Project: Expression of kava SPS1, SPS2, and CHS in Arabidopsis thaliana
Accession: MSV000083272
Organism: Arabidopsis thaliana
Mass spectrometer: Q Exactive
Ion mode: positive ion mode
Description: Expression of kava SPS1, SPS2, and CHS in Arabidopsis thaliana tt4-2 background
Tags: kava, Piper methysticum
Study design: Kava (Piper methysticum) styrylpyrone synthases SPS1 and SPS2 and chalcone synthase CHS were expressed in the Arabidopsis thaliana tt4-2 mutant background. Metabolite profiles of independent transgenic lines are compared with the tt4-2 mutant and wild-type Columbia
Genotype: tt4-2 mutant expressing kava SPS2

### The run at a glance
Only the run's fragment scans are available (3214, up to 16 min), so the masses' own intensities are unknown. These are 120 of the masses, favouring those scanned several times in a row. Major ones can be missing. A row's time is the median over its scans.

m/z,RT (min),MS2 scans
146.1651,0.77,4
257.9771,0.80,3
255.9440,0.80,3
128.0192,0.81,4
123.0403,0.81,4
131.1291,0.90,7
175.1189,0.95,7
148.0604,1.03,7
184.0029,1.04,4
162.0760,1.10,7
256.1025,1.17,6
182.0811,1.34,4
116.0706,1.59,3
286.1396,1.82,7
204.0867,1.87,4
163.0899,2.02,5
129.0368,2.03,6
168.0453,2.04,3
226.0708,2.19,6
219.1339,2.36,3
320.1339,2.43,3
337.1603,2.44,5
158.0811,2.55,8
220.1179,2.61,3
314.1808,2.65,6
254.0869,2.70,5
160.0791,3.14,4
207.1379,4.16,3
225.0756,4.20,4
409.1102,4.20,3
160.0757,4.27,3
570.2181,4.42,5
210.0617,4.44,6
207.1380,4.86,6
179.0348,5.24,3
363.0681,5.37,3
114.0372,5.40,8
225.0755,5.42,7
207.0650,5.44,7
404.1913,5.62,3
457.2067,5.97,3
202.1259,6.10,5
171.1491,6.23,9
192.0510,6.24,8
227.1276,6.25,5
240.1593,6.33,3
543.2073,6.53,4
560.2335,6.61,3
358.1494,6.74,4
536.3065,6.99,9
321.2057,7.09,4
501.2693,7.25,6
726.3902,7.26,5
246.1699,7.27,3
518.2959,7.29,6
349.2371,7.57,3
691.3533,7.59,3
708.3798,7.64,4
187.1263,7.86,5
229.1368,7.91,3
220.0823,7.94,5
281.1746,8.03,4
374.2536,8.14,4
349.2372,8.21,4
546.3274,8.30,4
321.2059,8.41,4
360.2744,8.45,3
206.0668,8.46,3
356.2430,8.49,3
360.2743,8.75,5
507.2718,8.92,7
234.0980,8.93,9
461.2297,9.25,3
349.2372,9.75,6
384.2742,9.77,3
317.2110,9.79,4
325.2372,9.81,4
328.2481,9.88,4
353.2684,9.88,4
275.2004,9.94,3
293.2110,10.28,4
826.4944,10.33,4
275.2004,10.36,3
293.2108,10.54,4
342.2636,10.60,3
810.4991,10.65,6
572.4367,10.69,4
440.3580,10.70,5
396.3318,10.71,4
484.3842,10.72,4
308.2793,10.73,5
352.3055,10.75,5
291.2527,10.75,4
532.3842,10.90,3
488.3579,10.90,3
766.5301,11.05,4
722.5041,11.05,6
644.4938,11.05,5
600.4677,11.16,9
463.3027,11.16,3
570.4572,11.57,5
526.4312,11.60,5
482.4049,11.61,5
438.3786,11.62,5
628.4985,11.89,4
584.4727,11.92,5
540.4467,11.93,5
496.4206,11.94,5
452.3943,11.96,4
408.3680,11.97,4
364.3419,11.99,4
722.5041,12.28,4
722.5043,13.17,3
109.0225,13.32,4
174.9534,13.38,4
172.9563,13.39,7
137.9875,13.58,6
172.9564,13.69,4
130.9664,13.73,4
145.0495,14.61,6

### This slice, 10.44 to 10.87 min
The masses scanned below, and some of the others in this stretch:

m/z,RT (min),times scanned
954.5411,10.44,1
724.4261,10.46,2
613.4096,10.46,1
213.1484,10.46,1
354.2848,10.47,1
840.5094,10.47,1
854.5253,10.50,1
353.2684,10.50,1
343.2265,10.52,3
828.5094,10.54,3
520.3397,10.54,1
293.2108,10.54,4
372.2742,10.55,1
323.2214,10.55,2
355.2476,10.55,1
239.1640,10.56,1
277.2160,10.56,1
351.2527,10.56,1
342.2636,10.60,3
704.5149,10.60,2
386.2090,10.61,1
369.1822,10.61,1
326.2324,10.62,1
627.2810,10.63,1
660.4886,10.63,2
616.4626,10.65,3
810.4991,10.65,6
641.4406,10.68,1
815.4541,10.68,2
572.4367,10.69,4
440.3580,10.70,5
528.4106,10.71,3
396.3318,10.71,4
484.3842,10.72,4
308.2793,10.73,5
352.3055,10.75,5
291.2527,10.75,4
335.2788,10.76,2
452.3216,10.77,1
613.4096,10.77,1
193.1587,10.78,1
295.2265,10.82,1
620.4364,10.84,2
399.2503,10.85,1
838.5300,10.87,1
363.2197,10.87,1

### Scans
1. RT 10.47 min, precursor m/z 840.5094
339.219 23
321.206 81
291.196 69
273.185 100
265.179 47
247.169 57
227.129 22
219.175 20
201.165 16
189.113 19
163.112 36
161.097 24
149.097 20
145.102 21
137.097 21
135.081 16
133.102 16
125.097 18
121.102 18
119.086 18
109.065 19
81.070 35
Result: Fragments with one fitting formula: 163.112 C11H15O+, 145.102 C11H13+, 135.081 C9H11O+, 121.102 C9H13+, 119.086 C9H11+, 109.065 C7H9O+, 81.070 C6H9+. No formula scored well. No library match.

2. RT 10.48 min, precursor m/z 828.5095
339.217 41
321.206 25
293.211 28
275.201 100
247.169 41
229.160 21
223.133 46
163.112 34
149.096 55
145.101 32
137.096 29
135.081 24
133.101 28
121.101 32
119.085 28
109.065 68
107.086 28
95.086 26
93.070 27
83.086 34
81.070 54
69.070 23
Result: Ion formula probably C43H74NO14+. This ion alone may not settle the call. (p = 0.76).
Peak assignments:
339.217 C19H31O5+
321.206 C19H29O4+
293.211 C18H29O3+
275.201 C18H27O2+
247.169 C16H23O2+
229.160 C16H21O+
223.133 C13H19O3+
163.112 C11H15O+
149.096 C10H13O+
145.101 C11H13+
137.096 C9H13O+
135.081 C9H11O+
133.101 C10H13+
121.101 C9H13+
119.085 C9H11+
109.065 C7H9O+
107.086 C8H11+
95.086 C7H11+
93.070 C7H9+
83.086 C6H11+
81.070 C6H9+
69.070 C5H9+

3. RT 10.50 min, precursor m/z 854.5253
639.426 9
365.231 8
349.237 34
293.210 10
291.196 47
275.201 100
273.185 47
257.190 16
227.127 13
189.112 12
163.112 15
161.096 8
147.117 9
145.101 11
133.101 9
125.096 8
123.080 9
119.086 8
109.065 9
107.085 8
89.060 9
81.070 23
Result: Ion formula probably C45H76NO14+. (p = 0.59).
Peak assignments:
365.231 C21H33O5+
349.237 C21H33O4+
293.210 C18H29O3+
291.196 C18H27O3+
275.201 C18H27O2+
273.185 C18H25O2+
257.190 C18H25O+
227.127 C12H19O4+
189.112 C9H17O4+
163.112 C11H15O+
161.096 C11H13O+
147.117 C11H15+
145.101 C11H13+
133.101 C10H13+
125.096 C8H13O+
123.080 C8H11O+
119.086 C9H11+
109.065 C7H9O+
107.085 C8H11+
89.060 C4H9O2+
81.070 C6H9+

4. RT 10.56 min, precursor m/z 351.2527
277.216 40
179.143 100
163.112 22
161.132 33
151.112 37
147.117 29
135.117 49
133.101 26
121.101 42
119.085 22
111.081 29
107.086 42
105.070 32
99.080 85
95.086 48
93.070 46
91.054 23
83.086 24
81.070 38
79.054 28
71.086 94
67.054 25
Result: Composition C21H35O4+; not identified further. (p = 1.00).
Peak assignments:
277.216 C18H29O2+ (C3H6O2 lost)
179.143 C12H19O+
163.112 C11H15O+
161.132 C12H17+
151.112 C10H15O+
147.117 C11H15+
135.117 C10H15+
133.101 C10H13+
121.101 C9H13+
119.085 C9H11+
111.081 C7H11O+
107.086 C8H11+
105.070 C8H9+
99.080 C6H11O+
95.086 C7H11+
93.070 C7H9+
91.054 C7H7+
83.086 C6H11+
81.070 C6H9+
79.054 C6H7+
71.086 C5H11+
67.054 C5H7+

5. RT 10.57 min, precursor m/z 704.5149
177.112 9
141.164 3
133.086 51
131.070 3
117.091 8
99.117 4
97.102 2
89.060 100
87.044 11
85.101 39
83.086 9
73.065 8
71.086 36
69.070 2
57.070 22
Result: Tentatively CCCCCCCCCCOCCOCCOCCOCCOCCOCCOCCOCCOCCOCCOCCOCCO or a related isomer (C34H70O13, [M+NH4]+). (p = 0.58).
Peak assignments:
177.112 C8H17O4+
133.086 C6H13O3+
117.091 C6H13O2+
99.117 C7H15+
89.060 C4H9O2+
87.044 C4H7O2+
85.101 C6H13+
83.086 C6H11+
73.065 C4H9O+
71.086 C5H11+
57.070 C4H9+

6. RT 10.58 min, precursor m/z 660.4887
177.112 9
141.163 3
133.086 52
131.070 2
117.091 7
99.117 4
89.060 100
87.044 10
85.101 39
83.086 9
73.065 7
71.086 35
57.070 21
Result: Tentatively CCCCCCCCCCOCCOCCOCCOCCOCCOCCOCCOCCOCCOCCOCCO or a related isomer (C32H66O12, [M+NH4]+). (p = 0.61). Likely class: Organooxygen compounds.
Peak assignments:
177.112 C8H17O4+
133.086 C6H13O3+
117.091 C6H13O2+
99.117 C7H15+
89.060 C4H9O2+
87.044 C4H7O2+
85.101 C6H13+
83.086 C6H11+
73.065 C4H9O+
71.086 C5H11+
57.070 C4H9+

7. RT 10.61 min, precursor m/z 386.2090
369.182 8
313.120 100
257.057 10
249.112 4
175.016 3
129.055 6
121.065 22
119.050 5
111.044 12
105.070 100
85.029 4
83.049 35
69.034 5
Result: Ranked ion formulas (unconfirmed): C19H33NO5P+ 0.88. Under C19H33NO5P+: fragment formulas: 369.182 C19H30O5P+, 313.120 C15H22O5P+, 257.057 C11H14O5P+, 121.065 C8H9O+, 119.050 C8H7O+, 111.044 C6H7O2+, 105.070 C8H9+, 85.029 C4H5O2+, 83.049 C5H7O+, 69.034 C4H5O+. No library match.

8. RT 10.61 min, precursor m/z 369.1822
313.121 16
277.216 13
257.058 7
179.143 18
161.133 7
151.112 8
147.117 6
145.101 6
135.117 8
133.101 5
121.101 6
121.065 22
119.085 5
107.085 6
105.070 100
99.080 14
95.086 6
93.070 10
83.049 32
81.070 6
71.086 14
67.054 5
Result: Neutral losses: C4H8 to 313.121. Ranked ion formulas (unconfirmed): C19H30O5P+ 0.75. Top candidate: [M+H]+ of C19H29O5P. Under C19H30O5P+: peaks explained: 313.121 C15H22O5P+, 277.216 C18H29O2+, 257.058 C11H14O5P+, 179.143 C12H19O+, 161.133 C12H17+, 151.112 C10H15O+, 147.117 C11H15+, 145.101 C11H13+, 135.117 C10H15+, 133.101 C10H13+, 121.101 C9H13+, 121.065 C8H9O+, 119.085 C9H11+, 107.085 C8H11+, 105.070 C8H9+, 99.080 C6H11O+, 95.086 C7H11+, 93.070 C7H9+, 83.049 C5H7O+, 81.070 C6H9+, 71.086 C5H11+, 67.054 C5H7+. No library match.

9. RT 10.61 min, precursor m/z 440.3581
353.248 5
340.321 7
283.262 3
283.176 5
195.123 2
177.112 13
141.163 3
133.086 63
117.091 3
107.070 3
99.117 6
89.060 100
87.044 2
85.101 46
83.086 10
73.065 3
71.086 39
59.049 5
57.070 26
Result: Tentatively CCCCCCCCCCOCCOCCOCCOCCOCCOCCO or a related isomer (C22H46O7, [M+NH4]+). (p = 0.63). Likely class: Organooxygen compounds.
Peak assignments:
340.321 C21H42NO2+
283.176 C12H27O7+
177.112 C8H17O4+
133.086 C6H13O3+
99.117 C7H15+
89.060 C4H9O2+
85.101 C6H13+
83.086 C6H11+
71.086 C5H11+
59.049 C3H7O+
57.070 C4H9+

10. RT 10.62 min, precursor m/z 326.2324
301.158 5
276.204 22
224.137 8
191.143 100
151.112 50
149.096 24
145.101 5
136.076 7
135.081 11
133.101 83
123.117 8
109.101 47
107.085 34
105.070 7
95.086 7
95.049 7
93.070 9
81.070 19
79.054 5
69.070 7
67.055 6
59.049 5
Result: Likely formula C18H28O4 ([M+NH4]+, ion C18H32NO4+). (p = 0.91).
Peak assignments:
191.143 C13H19O+
151.112 C10H15O+
149.096 C10H13O+
145.101 C11H13+
135.081 C9H11O+
133.101 C10H13+
123.117 C9H15+
109.101 C8H13+
107.085 C8H11+
105.070 C8H9+
95.086 C7H11+
95.049 C6H7O+
93.070 C7H9+
81.070 C6H9+
79.054 C6H7+
69.070 C5H9+
67.055 C5H7+
59.049 C3H7O+

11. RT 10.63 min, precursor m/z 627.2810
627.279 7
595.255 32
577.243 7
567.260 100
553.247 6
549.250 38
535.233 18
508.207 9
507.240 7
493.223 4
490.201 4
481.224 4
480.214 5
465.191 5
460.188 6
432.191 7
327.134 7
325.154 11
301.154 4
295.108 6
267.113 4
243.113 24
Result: Likely formula C35H38N4O7 ([M+H]+, ion C35H39N4O7+). (p = 0.96).
Structure candidates for C35H38N4O7 [M+H]+, most likely first:
C=CC1=C(C)C(=CC2=NC(=C3c4[nH]c(Cc5[nH]c(C=O)c(C)c5CC)c(C)c4C(=O)C3C(=O)OC)C(CCC(=O)O)C2C)NC1=O (15%)
CCC1c2cc3[nH]c4c(c3C)C(=O)C(O)(C(=O)OC)c4c3nc(cc4[nH]c(cc(n2)C1C)c(C(C)=O)c4C)C(C)C3CCC(=O)O (3%)
other (82%)
Peak assignments:
627.279 C35H39N4O7+ (precursor)
595.255 C34H35N4O6+ (CH4O lost)
577.243 C34H33N4O5+
567.260 C33H35N4O5+ (C2H4O2 lost)
549.250 C33H33N4O4+ (C2H6O3 lost)
535.233 C32H31N4O4+ (C3H8O3 lost)
508.207 C27H30N3O7+
507.240 C31H31N4O3+
481.224 C29H29N4O3+
465.191 C27H29O7+
460.188 C26H26N3O5+
432.191 C25H26N3O4+
327.134 C18H19N2O4+
325.154 C19H21N2O3+
295.108 C17H15N2O3+
243.113 C14H15N2O2+

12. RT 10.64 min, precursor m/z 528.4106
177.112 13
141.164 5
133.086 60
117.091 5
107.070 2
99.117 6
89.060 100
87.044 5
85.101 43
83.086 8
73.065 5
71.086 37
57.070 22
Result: Likely CCCCCCCCCCOCCOCCOCCOCCOCCOCCOCCOCCO or a close isomer (C26H54O9, [M+NH4]+). (p = 0.71).
Peak assignments:
177.112 C8H17O4+
141.164 C10H21+
133.086 C6H13O3+
117.091 C6H13O2+
99.117 C7H15+
89.060 C4H9O2+
87.044 C4H7O2+
85.101 C6H13+
83.086 C6H11+
73.065 C4H9O+
71.086 C5H11+
57.070 C4H9+

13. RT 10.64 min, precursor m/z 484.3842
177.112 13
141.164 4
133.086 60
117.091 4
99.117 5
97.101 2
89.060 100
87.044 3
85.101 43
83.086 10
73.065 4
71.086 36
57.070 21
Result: Tentatively CCCCCCCCCCOCCOCCOCCOCCOCCOCCOCCO or a related isomer (C24H50O8, [M+NH4]+). (p = 0.67).
Peak assignments:
177.112 C8H17O4+
141.164 C10H21+
133.086 C6H13O3+
99.117 C7H15+
89.060 C4H9O2+
85.101 C6H13+
83.086 C6H11+
73.065 C4H9O+
71.086 C5H11+
57.070 C4H9+

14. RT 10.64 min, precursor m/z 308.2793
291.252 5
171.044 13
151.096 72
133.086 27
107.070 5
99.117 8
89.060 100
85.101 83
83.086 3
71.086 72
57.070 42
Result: Likely formula C16H34O4 ([M+NH4]+, ion C16H38NO4+). (p = 0.96). Likely class: Organooxygen compounds.
Structure candidates for C16H34O4 [M+NH4]+, most likely first:
2-[2-(2-decoxyethoxy)ethoxy]ethanol, CCCCCCCCCCOCCOCCOCCO (49%)
2-[2-[2-(8-methylnonoxy)ethoxy]ethoxy]ethanol, CC(C)CCCCCCCOCCOCCOCCO (14%)
2-[2-[2-(3-methylnonoxy)ethoxy]ethoxy]ethanol, CCCCCCC(C)CCOCCOCCOCCO (6%)
2-[2-[2-(7-methylnonoxy)ethoxy]ethoxy]ethanol, CCC(C)CCCCCCOCCOCCOCCO (4%)
other (27%)
Peak assignments:
151.096 C6H15O4+
107.070 C4H11O3+
99.117 C7H15+
85.101 C6H13+
71.086 C5H11+
57.070 C4H9+

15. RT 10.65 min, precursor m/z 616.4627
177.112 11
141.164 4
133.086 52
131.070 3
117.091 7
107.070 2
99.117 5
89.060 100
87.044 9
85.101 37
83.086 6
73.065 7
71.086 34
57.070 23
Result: Likely formula C30H62O11 ([M+NH4]+, ion C30H66NO11+). (p = 0.99).
Structure candidates for C30H62O11 [M+NH4]+, most likely first:
CCCCCCCCCCOCCOCCOCCOCCOCCOCCOCCOCCOCCOCCO (46%)
other (54%)
Peak assignments:
177.112 C8H17O4+
133.086 C6H13O3+
117.091 C6H13O2+
99.117 C7H15+
89.060 C4H9O2+
87.044 C4H7O2+
85.101 C6H13+
83.086 C6H11+
73.065 C4H9O+
71.086 C5H11+
57.070 C4H9+

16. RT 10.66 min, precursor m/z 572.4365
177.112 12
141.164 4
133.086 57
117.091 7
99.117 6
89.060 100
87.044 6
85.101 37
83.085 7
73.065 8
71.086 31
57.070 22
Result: Tentatively CCCCCCCCCCOCCOCCOCCOCCOCCOCCOCCOCCOCCO or a related isomer (C28H58O10, [M+NH4]+). (p = 0.54). Likely class: Organooxygen compounds.
Peak assignments:
177.112 C8H17O4+
133.086 C6H13O3+
117.091 C6H13O2+
99.117 C7H15+
89.060 C4H9O2+
87.044 C4H7O2+
85.101 C6H13+
83.085 C6H11+
73.065 C4H9O+
71.086 C5H11+
57.070 C4H9+

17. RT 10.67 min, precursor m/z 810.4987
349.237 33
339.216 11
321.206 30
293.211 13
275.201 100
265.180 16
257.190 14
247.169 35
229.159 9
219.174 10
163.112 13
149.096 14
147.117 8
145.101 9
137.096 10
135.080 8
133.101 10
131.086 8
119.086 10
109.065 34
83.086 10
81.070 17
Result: Likely formula C43H68O13 ([M+NH4]+, ion C43H72NO13+). (p = 0.76).
Peak assignments:
349.237 C21H33O4+
339.216 C19H31O5+
321.206 C19H29O4+
293.211 C18H29O3+
275.201 C18H27O2+
265.180 C16H25O3+
257.190 C18H25O+
247.169 C16H23O2+
229.159 C16H21O+
219.174 C15H23O+
163.112 C11H15O+
149.096 C10H13O+
147.117 C11H15+
145.101 C11H13+
137.096 C9H13O+
135.080 C9H11O+
133.101 C10H13+
131.086 C10H11+
119.086 C9H11+
109.065 C7H9O+
83.086 C6H11+
81.070 C6H9+

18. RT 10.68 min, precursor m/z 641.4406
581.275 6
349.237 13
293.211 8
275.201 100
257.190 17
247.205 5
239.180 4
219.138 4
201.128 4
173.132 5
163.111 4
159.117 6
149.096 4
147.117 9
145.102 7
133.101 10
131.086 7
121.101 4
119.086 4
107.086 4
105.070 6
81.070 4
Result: Ion formula probably C39H61O7+. (p = 0.72).
Structure candidates for C39H60O7 [M+H]+, most likely first:
CCC=CCC1C(=O)C=CC1CCCCCCCC(=O)OCC(CO)OC(=O)CCCCCCCC1C=CC(=O)C1CC=CCC (in silico) (13%)
CCC=CCC1C(=O)C=CC1CCCCCCCC(=O)OCC(O)COC(=O)CCCCCCCC1C=CC(=O)C1CC=CCC (in silico) (4%)
other (83%)
Peak assignments:
349.237 C21H33O4+
293.211 C18H29O3+
275.201 C18H27O2+
257.190 C18H25O+
247.205 C17H27O+
239.180 C18H23+
201.128 C14H17O+
173.132 C13H17+
159.117 C12H15+
149.096 C10H13O+
147.117 C11H15+
145.102 C11H13+
133.101 C10H13+
131.086 C10H11+
121.101 C9H13+
119.086 C9H11+
107.086 C8H11+
105.070 C8H9+
81.070 C6H9+

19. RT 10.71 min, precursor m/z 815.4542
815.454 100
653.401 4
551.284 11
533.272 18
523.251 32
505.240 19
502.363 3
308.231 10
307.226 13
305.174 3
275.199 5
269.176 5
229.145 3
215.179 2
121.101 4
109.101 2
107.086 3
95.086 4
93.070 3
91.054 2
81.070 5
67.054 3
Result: Appears at about the same time as scan 17, and the two masses fit one molecule, C43H68O13, as [M+NH4]+ there and [M+Na]+ here. The ion is then C43H68NaO13+.
Peak assignments:
815.454 C43H68NaO13+ (precursor)
653.401 C37H58NaO8+
533.272 C27H42NaO9+
523.251 C25H40NaO10+
505.240 C25H38NaO9+
502.363 C29H51NaO5+•
307.226 C19H31O3+
269.176 C15H25O4+
215.179 C16H23+
121.101 C9H13+
109.101 C8H13+
107.086 C8H11+
95.086 C7H11+
93.070 C7H9+
91.054 C7H7+
81.070 C6H9+
67.054 C5H7+

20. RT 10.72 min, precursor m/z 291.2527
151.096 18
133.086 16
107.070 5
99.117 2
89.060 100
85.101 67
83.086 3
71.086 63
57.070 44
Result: Elutes with scan 14, and together they fit one molecule, C16H34O4, as [M+NH4]+ there and [M+H]+ here. Tentatively 2-[2-(2-decoxyethoxy)ethoxy]ethanol, CCCCCCCCCCOCCOCCOCCO or a related isomer (C16H34O4, [M+H]+). (p = 0.54).
Peak assignments:
151.096 C6H15O4+
107.070 C4H11O3+
85.101 C6H13+
71.086 C5H11+
57.070 C4H9+

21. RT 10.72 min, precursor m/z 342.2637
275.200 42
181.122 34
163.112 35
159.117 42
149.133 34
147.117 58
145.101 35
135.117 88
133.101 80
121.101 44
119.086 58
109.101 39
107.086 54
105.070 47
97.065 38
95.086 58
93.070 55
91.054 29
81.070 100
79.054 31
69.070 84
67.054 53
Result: Composition C19H36NO4+; not identified further. (p = 1.00).
Peak assignments:
275.200 C18H27O2+
181.122 C11H17O2+
163.112 C11H15O+
159.117 C12H15+
149.133 C11H17+
147.117 C11H15+
145.101 C11H13+
135.117 C10H15+
133.101 C10H13+
121.101 C9H13+
119.086 C9H11+
109.101 C8H13+
107.086 C8H11+
105.070 C8H9+
97.065 C6H9O+
95.086 C7H11+
93.070 C7H9+
91.054 C7H7+
81.070 C6H9+
79.054 C6H7+
69.070 C5H9+
67.054 C5H7+

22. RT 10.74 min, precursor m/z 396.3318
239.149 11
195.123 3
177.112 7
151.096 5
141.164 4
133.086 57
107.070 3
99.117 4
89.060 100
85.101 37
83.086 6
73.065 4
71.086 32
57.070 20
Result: Tentatively 2-[2-[2-[2-(2-decoxyethoxy)ethoxy]ethoxy]ethoxy]ethanol, CCCCCCCCCCOCCOCCOCCOCCOCCO or a related isomer (C20H42O6, [M+NH4]+). (p = 0.53).
Peak assignments:
239.149 C10H23O6+
177.112 C8H17O4+
151.096 C6H15O4+
133.086 C6H13O3+
99.117 C7H15+
89.060 C4H9O2+
85.101 C6H13+
83.086 C6H11+
73.065 C4H9O+
71.086 C5H11+
57.070 C4H9+

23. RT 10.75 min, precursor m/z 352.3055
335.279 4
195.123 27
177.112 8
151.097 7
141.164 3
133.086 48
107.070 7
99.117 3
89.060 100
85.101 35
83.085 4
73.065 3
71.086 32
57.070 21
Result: Likely formula C18H38O5 ([M+NH4]+, ion C18H42NO5+). (p = 0.96).
Structure candidates for C18H38O5 [M+NH4]+, most likely first:
2-[2-[2-(2-decoxyethoxy)ethoxy]ethoxy]ethanol, CCCCCCCCCCOCCOCCOCCOCCO (37%)
2-[2-[2-[2-(8-methylnonoxy)ethoxy]ethoxy]ethoxy]ethanol, CC(C)CCCCCCCOCCOCCOCCOCCO (5%)
other (58%)
Peak assignments:
195.123 C8H19O5+
151.097 C6H15O4+
107.070 C4H11O3+
85.101 C6H13+
71.086 C5H11+
57.070 C4H9+

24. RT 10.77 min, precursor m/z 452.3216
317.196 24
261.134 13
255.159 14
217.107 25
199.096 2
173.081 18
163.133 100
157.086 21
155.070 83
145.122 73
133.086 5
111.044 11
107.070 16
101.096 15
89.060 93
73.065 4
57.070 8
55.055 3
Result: Likely Bis[2-(2-butoxyethoxy)ethyl] hexandioate, CCCCOCCOCCOC(=O)CCCCC(=O)OCCOCCOCCCC (C22H42O8, [M+NH4]+). (p = 0.71).
Structure candidates for C22H42O8 [M+NH4]+, most likely first:
Bis[2-(2-butoxyethoxy)ethyl] hexandioate, CCCCOCCOCCOC(=O)CCCCC(=O)OCCOCCOCCCC (71%)
other (29%)
Peak assignments:
217.107 C10H17O5+
173.081 C8H13O4+
163.133 C8H19O3+ (piece *OCCOCCOCCCC)
157.086 C8H13O3+
155.070 C8H11O3+
145.122 C8H17O2+ (piece *CCOCCOCCCC)
133.086 C6H13O3+
111.044 C6H7O2+
107.070 C4H11O3+
101.096 C6H13O+ (piece *CCOCCCC)
89.060 C4H9O2+
73.065 C4H9O+ (piece *OCCCC)
57.070 C4H9+ (piece *CCCC)

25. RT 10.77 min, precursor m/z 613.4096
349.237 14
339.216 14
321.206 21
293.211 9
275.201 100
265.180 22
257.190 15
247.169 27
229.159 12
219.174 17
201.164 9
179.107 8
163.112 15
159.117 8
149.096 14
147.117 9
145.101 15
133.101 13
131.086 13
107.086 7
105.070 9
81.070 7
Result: Likely formula C37H56O7 ([M+H]+, ion C37H57O7+). (p = 0.86).
Structure candidates for C37H56O7 [M+H]+, most likely first:
CCC=CCC1C(=O)C=CC1CCCCCCCC(=O)OCC(CO)OC(=O)CCCCCC1C=CC(=O)C1CC=CCC (in silico) (12%)
CCC=CCC1C(=O)C=CC1CCCCCCCC(=O)OC(CO)COC(=O)CCCCCC1C=CC(=O)C1CC=CCC (in silico) (5%)
other (83%)
Peak assignments:
349.237 C21H33O4+
339.216 C19H31O5+
321.206 C19H29O4+
293.211 C18H29O3+
275.201 C18H27O2+
265.180 C16H25O3+
257.190 C18H25O+
247.169 C16H23O2+
229.159 C16H21O+
219.174 C15H23O+
201.164 C15H21+
179.107 C11H15O2+
163.112 C11H15O+
159.117 C12H15+
149.096 C10H13O+
147.117 C11H15+
145.101 C11H13+
133.101 C10H13+
131.086 C10H11+
107.086 C8H11+
105.070 C8H9+
81.070 C6H9+

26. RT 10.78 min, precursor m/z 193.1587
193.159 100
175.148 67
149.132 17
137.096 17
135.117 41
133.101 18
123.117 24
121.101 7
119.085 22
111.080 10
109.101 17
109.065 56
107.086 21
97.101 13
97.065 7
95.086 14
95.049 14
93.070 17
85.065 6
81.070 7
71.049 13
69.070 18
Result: Composition C13H21O+; not identified further. (p = 1.00).
Structure candidates for C13H20O [M+H]+, most likely first:
Ionone, CC(=O)C=CC1C(C)=CCCC1(C)C (39%)
pseudoionone, CC(=O)C=CC=C(C)CCC=C(C)C (10%)
7-methyl-4-propan-2-yl-1,3,3a,4,5,7a-hexahydroinden-2-one, CC1=CCC(C(C)C)C2CC(=O)CC12 (4%)
other (47%)
Peak assignments:
193.159 C13H21O+ (precursor)
175.148 C13H19+ (H2O lost)
149.132 C11H17+ (C2H4O lost)
137.096 C9H13O+ (C4H8 lost)
135.117 C10H15+ (C3H6O lost)
133.101 C10H13+ (C3H8O lost)
123.117 C9H15+ (C4H6O lost)
121.101 C9H13+ (C4H8O lost)
119.085 C9H11+ (C4H10O lost)
111.080 C7H11O+ (C6H10 lost)
109.101 C8H13+ (C5H8O lost)
109.065 C7H9O+ (C6H12 lost)
107.086 C8H11+ (C5H10O lost)
97.101 C7H13+ (C6H8O lost)
97.065 C6H9O+ (C7H12 lost)
95.086 C7H11+ (C6H10O lost)
95.049 C6H7O+ (C7H14 lost)
93.070 C7H9+
85.065 C5H9O+
81.070 C6H9+
71.049 C4H7O+
69.070 C5H9+

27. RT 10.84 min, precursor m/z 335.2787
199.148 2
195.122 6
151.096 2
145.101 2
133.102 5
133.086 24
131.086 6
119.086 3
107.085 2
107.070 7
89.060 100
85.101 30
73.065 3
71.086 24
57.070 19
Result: Comes out with scan 23, and together they fit one molecule, C18H38O5, as [M+NH4]+ there and [M+H]+ here. Tentatively 2-[2-[2-(2-decoxyethoxy)ethoxy]ethoxy]ethanol, CCCCCCCCCCOCCOCCOCCOCCO or a related isomer (C18H38O5, [M+H]+). (p = 0.69).
Peak assignments:
195.122 C8H19O5+
133.102 C10H13+
131.086 C10H11+
107.070 C4H11O3+
85.101 C6H13+
71.086 C5H11+
57.070 C4H9+

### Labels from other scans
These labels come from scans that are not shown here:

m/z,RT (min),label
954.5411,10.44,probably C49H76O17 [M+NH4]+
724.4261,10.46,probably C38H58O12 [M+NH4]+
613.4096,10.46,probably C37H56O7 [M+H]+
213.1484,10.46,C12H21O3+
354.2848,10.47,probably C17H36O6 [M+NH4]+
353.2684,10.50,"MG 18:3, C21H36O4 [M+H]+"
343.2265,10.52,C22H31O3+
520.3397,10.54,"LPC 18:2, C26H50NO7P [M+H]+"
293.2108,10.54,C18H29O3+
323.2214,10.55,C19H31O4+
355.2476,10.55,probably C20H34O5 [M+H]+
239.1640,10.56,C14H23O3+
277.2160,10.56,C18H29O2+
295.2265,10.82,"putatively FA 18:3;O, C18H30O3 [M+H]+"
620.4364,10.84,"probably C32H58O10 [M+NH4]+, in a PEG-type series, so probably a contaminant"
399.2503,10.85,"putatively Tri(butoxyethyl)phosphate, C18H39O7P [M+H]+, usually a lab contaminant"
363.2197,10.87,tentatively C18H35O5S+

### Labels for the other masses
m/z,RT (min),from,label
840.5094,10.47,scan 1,unassigned
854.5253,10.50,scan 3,tentatively C45H76NO14+
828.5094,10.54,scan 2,tentatively C43H74NO14+
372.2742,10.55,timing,probably [M+NH4]+ of the molecule that gives 355.2476 (C20H34O5)
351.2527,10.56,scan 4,C21H35O4+
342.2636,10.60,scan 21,C19H36NO4+
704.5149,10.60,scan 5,"tentatively CCCCCCCCCCOCCOCCOCCOCCOCCOCCOCCOCCOCCOCCOCCOCCO or an isomer, C34H70O13 [M+NH4]+, usually a lab contaminant"
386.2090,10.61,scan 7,unassigned
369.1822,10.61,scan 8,unassigned
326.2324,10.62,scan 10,probably C18H28O4 [M+NH4]+
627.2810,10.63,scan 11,probably C35H38N4O7 [M+H]+
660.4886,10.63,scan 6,"tentatively CCCCCCCCCCOCCOCCOCCOCCOCCOCCOCCOCCOCCOCCOCCO or an isomer, C32H66O12 [M+NH4]+, usually a lab contaminant"
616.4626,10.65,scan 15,"probably C30H62O11 [M+NH4]+, in a PEG-type series, so probably a contaminant"
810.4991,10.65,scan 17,probably C43H68O13 [M+NH4]+
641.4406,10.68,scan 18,tentatively C39H61O7+
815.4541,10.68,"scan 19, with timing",probably [M+Na]+ of the molecule that gives 810.4991 (C43H68O13)
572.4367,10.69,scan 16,"tentatively CCCCCCCCCCOCCOCCOCCOCCOCCOCCOCCOCCOCCO or an isomer, C28H58O10 [M+NH4]+, usually a lab contaminant"
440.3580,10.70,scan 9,"tentatively CCCCCCCCCCOCCOCCOCCOCCOCCOCCO or an isomer, C22H46O7 [M+NH4]+, usually a lab contaminant"
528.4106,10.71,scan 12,"likely CCCCCCCCCCOCCOCCOCCOCCOCCOCCOCCOCCO or an isomer, C26H54O9 [M+NH4]+, usually a lab contaminant"
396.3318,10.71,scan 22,"tentatively 2-[2-[2-[2-(2-decoxyethoxy)ethoxy]ethoxy]ethoxy]ethanol or an isomer, C20H42O6 [M+NH4]+, usually a lab contaminant"
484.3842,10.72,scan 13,"tentatively CCCCCCCCCCOCCOCCOCCOCCOCCOCCOCCO or an isomer, C24H50O8 [M+NH4]+, usually a lab contaminant"
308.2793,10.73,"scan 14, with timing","probably [M+NH4]+ of the molecule that gives 291.2527 (tentatively 2-[2-(2-decoxyethoxy)ethoxy]ethanol or an isomer), usually a lab contaminant"
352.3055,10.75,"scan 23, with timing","probably [M+NH4]+ of the molecule that gives 335.2788 (C18H38O5), usually a lab contaminant"
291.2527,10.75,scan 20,"tentatively 2-[2-(2-decoxyethoxy)ethoxy]ethanol or an isomer, C16H34O4 [M+H]+, usually a lab contaminant"
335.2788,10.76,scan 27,"tentatively 2-[2-[2-(2-decoxyethoxy)ethoxy]ethoxy]ethanol or an isomer, C18H38O5 [M+H]+, usually a lab contaminant"
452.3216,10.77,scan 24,"likely Bis[2-(2-butoxyethoxy)ethyl] hexandioate, C22H42O8 [M+NH4]+, usually a lab contaminant"
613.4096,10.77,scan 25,probably C37H56O7 [M+H]+
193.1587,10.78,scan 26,C13H21O+
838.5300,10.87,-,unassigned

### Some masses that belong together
- At 10.55 min, 2 masses probably come from one molecule, C20H34O5: 355.2476 [M+H]+ and 372.2742 [M+NH4]+.
- At 10.65 min, 2 masses probably come from one molecule, C43H68O13: 810.4991 [M+NH4]+ and 815.4541 [M+Na]+.
- At 10.75 min, 2 masses probably come from one molecule, tentatively 2-[2-(2-decoxyethoxy)ethoxy]ethanol or an isomer (C16H34O4), usually a lab contaminant: 291.2527 [M+H]+ and 308.2793 [M+NH4]+.
- At 10.76 min, 2 masses probably come from one molecule, tentatively 2-[2-[2-(2-decoxyethoxy)ethoxy]ethoxy]ethanol or an isomer (C18H38O5), usually a lab contaminant: 335.2788 [M+H]+ and 352.3055 [M+NH4]+.